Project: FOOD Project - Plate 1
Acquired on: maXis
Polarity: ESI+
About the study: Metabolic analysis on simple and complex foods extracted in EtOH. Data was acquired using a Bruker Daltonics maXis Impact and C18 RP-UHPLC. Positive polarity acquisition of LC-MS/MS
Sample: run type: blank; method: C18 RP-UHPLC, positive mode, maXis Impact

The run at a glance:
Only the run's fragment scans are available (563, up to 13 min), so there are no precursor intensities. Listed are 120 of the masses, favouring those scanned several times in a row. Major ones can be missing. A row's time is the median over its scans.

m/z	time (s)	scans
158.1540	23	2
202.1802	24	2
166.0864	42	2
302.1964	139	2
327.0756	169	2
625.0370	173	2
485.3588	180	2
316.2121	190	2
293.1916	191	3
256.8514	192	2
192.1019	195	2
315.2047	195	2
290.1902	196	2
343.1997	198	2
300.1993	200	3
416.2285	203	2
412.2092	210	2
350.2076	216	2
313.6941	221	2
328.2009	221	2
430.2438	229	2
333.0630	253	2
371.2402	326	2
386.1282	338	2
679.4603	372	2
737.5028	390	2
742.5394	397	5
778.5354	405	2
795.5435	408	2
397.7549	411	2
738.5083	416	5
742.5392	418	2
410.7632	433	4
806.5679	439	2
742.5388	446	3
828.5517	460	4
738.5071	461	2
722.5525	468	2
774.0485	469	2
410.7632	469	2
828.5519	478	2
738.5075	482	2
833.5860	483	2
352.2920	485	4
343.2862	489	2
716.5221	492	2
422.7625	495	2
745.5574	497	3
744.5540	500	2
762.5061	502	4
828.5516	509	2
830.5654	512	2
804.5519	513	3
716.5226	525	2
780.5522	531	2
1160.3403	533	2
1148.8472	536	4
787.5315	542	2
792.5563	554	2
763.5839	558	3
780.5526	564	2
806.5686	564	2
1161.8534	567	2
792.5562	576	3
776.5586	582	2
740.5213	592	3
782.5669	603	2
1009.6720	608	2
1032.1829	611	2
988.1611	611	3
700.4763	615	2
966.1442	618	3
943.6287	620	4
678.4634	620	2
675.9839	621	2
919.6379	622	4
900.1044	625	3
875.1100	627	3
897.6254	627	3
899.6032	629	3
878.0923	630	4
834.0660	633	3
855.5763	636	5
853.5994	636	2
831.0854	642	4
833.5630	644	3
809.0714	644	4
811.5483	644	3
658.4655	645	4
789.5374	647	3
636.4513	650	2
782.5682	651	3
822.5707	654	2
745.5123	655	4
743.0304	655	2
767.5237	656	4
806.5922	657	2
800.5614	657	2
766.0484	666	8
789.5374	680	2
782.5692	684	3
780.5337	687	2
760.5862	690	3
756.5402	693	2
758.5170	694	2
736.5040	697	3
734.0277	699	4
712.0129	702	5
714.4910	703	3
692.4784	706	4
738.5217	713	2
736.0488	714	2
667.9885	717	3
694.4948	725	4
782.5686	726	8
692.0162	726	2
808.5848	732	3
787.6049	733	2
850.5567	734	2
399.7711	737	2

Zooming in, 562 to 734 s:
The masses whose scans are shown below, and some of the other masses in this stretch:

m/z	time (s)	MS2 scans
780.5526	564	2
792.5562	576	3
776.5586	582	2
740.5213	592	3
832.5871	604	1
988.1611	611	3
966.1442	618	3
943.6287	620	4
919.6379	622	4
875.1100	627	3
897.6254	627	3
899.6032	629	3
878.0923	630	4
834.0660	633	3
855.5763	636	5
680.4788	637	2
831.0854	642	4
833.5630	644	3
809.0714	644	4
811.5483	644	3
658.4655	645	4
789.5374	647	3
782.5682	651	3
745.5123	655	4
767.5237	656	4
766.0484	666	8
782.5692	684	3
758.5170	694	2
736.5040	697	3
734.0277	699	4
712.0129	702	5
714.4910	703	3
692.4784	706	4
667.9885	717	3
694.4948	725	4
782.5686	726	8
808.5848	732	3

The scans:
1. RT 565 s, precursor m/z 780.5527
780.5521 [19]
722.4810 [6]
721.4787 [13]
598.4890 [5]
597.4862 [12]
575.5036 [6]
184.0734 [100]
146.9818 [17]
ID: Tentative composition C42H80NNaO8P+. Confidence 0.62. Likely class: Glycerophospholipids.
Peak formulas, by exact mass:
  146.9818 C2H5NaO4P+
  721.4787 C39H71NaO8P+ (C3H9N lost)
  780.5521 precursor

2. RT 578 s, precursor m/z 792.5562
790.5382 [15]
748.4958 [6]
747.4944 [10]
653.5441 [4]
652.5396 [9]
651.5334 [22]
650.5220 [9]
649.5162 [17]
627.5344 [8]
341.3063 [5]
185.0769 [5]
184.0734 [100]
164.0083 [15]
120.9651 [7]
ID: Ion formula C45H79NO8P+; adduct and structure open. Confidence 0.92. Likely class: Glycerophospholipids. This scan alone may not settle the call.
Peak formulas, by exact mass:
  341.3063 C21H41O3+
  627.5344 C41H71O4+
  651.5334 C43H71O4+
  747.4944 C43H72O8P+ (C2H7N lost)

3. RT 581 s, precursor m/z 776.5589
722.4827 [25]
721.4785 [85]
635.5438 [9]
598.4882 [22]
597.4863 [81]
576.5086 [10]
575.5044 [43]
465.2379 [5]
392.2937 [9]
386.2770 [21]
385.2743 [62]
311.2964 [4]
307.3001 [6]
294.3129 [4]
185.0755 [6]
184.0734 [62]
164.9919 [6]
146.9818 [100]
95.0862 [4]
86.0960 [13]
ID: Tentative composition C45H79NO7P+. Confidence 0.53.
Peak formulas, by exact mass:
  86.0960 C5H12N+
  95.0862 C7H11+
  307.3001 C21H39O+
  385.2743 C25H37O3+
  465.2379 C25H38O6P+
  575.5044 C37H67O4+

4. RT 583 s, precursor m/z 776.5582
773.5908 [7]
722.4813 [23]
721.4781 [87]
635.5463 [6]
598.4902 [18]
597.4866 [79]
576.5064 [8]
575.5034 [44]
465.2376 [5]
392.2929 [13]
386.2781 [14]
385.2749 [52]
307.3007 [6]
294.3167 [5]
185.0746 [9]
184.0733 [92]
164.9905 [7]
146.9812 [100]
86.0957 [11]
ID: Tentative composition C45H79NO7P+. Confidence 0.53.
Peak formulas, by exact mass:
  86.0957 C5H12N+
  294.3167 C20H40N+
  307.3007 C21H39O+
  385.2749 C25H37O3+
  465.2376 C25H38O6P+
  575.5034 C37H67O4+

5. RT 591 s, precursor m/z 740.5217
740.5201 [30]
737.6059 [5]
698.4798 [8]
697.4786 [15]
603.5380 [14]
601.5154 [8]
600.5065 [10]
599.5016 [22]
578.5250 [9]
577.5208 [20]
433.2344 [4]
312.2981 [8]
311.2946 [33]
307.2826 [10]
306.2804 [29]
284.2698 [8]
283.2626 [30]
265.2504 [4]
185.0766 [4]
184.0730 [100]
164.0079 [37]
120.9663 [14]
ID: Tentative composition C39H76NNaO8P+. Confidence 0.81. Likely class: Glycerophospholipids.
Peak formulas, by exact mass:
  164.0079 C2H8NNaO4P+
  265.2504 C16H34NaO+
  283.2626 C18H35O2+
  306.2804 C20H36NO+
  311.2946 C20H39O2+
  577.5208 C37H69O4+
  599.5016 C37H68NaO4+
  601.5154 C37H70NaO4+
  697.4786 C37H71NaO8P+ (C2H5N lost)
  740.5201 precursor

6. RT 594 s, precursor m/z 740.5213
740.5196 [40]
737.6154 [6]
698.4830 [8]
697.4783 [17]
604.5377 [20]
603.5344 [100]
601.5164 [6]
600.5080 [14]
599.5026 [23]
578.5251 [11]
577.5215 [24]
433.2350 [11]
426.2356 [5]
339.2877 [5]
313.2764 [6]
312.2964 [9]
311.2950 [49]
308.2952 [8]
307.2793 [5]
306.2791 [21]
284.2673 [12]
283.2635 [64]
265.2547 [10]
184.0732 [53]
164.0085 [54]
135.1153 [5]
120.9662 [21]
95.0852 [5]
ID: Tentative composition C39H76NNaO8P+. This scan alone may not settle the call. Confidence 0.59.
Peak formulas, by exact mass:
  95.0852 C7H11+
  164.0085 C2H8NNaO4P+
  283.2635 C18H35O2+
  306.2791 C20H36NO+
  308.2952 C20H38NO+
  311.2950 C20H39O2+
  426.2356 C20H38NNaO5P+
  433.2350 C21H38O7P+
  577.5215 C37H69O4+
  599.5026 C37H68NaO4+
  601.5164 C37H70NaO4+
  697.4783 C37H71NaO8P+ (C2H5N lost)
  740.5196 precursor

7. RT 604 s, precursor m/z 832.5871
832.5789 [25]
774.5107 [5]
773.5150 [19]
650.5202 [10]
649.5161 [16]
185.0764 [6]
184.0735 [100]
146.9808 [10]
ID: Tentative composition C46H84NNaO8P+. Confidence 0.61. Likely class: Glycerophospholipids.
Peak formulas, by exact mass:
  146.9808 C2H5NaO4P+
  832.5789 precursor

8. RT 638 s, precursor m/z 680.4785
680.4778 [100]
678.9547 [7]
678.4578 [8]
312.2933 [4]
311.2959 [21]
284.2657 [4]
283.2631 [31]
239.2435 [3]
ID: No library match. Formula candidates: C35H72NO7P2+ 0.22.

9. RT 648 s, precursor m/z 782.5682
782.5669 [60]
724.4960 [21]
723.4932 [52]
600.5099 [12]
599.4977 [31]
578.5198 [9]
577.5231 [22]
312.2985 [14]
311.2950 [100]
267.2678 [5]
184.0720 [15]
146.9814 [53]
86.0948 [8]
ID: Likely the lipid PC 36:4 (C44H80NO8P, [M+H]+). Confidence 0.73.
Peak formulas, by exact mass:
  267.2678 C18H35O+
  311.2950 C20H39O2+
  577.5231 C40H67NO+•
  723.4932 C41H72O8P+ (C3H9N lost)
  782.5669 precursor

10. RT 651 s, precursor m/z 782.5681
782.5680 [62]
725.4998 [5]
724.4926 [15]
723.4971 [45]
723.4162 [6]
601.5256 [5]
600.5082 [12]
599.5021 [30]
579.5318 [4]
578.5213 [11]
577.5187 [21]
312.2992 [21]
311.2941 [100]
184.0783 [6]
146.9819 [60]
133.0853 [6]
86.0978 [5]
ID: Likely the lipid PC 34:1 (C42H82NO8P, [M+Na]+). Confidence 0.76.
Peak formulas, by exact mass:
  146.9819 C2H5NaO4P+
  311.2941 C20H39O2+
  723.4971 C39H73NaO8P+ (C3H9N lost)

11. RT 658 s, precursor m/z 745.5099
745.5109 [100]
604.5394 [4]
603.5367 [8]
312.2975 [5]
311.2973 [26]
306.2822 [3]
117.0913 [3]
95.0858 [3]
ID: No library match. No confident formula. Low-mass fragments fit 117.0913 C6H13O2+, 95.0858 C7H11+.

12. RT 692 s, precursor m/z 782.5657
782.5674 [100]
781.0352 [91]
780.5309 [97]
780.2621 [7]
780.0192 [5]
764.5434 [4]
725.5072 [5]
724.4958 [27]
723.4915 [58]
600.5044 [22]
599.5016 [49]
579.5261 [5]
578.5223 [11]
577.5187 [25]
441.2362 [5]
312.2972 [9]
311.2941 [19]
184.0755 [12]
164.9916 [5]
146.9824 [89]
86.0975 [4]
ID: Ion formula C42H82NNaO8P+; adduct and structure open. Confidence 0.96. Likely class: Glycerophospholipids.
Peak formulas, by exact mass:
  146.9824 C2H5NaO4P+
  164.9916 C2H7NaO5P+
  311.2941 C20H39O2+
  441.2362 C21H39NaO6P+
  723.4915 C39H73NaO8P+ (C3H9N lost)
  725.5072 C39H75NaO8P+ (C3H7N lost)
  782.5674 precursor

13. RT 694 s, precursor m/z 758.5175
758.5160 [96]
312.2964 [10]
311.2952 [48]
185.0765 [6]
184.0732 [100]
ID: Likely the lipid PC 36:7 (C44H74NO8P, [M+H-H2O]+). Confidence 0.76.
Peak formulas, by exact mass:
  311.2952 C20H39O2+
  758.5160 precursor

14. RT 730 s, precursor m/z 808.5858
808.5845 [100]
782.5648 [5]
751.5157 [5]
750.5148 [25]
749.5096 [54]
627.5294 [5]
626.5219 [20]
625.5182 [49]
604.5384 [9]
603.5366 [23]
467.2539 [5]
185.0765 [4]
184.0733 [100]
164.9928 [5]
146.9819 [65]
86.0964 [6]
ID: Ion formula C44H84NNaO8P+; adduct and structure open. This scan alone may not settle the call. Confidence 0.92.
Peak formulas, by exact mass:
  86.0964 C5H12N+
  146.9819 C2H5NaO4P+
  164.9928 C2H7NaO5P+
  467.2539 C23H41NaO6P+
  749.5096 C41H75NaO8P+ (C3H9N lost)
  808.5845 precursor

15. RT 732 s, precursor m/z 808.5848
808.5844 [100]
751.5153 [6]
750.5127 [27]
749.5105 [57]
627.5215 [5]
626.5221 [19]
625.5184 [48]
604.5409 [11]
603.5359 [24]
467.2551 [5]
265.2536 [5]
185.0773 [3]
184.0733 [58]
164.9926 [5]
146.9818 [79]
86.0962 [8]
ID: Ion formula C44H84NNaO8P+; adduct and structure open. Confidence 0.95.
Peak formulas, by exact mass:
  86.0962 C5H12N+
  146.9818 C2H5NaO4P+
  164.9926 C2H7NaO5P+
  265.2536 C18H33O+
  467.2551 C23H41NaO6P+
  603.5359 C39H71O4+
  749.5105 C41H75NaO8P+ (C3H9N lost)
  808.5844 precursor

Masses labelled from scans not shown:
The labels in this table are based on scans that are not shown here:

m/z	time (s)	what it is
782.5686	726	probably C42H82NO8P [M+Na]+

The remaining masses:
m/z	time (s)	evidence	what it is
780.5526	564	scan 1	tentatively C42H80NNaO8P+
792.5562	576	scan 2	probably C45H79NO8P+
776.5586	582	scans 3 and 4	tentatively C45H79NO7P+
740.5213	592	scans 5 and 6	tentatively C39H76NNaO8P+
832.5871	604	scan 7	tentatively C46H84NNaO8P+
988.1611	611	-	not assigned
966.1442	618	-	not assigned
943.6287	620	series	probably an ethoxylated polymer, in a series with steps of C2H4O
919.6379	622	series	probably an ethoxylated polymer, in a series with steps of C2H4O
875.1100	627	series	probably an ethoxylated polymer, in a series with steps of C2H4O
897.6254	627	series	probably an ethoxylated polymer, in a series with steps of C2H4O
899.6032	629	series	probably an ethoxylated polymer, in a series with steps of C2H4O
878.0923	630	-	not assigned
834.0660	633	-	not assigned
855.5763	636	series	probably an ethoxylated polymer, in a series with steps of C2H4O
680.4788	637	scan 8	not assigned
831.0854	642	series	probably an ethoxylated polymer, in a series with steps of C2H4O
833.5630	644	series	probably an ethoxylated polymer, in a series with steps of C2H4O
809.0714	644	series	probably an ethoxylated polymer, in a series with steps of C2H4O
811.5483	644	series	probably an ethoxylated polymer, in a series with steps of C2H4O
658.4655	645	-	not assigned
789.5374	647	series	probably an ethoxylated polymer, in a series with steps of C2H4O
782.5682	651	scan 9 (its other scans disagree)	likely PC 36:4, C44H80NO8P [M+H]+
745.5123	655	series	probably an ethoxylated polymer, in a series with steps of C2H4O
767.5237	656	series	probably an ethoxylated polymer, in a series with steps of C2H4O
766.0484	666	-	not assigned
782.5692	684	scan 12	C42H82NNaO8P+
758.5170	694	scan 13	likely PC 36:7, C44H74NO8P [M+H-H2O]+, though it lies in a PEG-type series
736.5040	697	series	probably an ethoxylated polymer, in a series with steps of C2H4O
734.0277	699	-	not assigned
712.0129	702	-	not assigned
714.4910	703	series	probably an ethoxylated polymer, in a series with steps of C2H4O
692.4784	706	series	probably an ethoxylated polymer, in a series with steps of C2H4O
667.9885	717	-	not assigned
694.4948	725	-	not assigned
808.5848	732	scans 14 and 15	probably C44H84NNaO8P+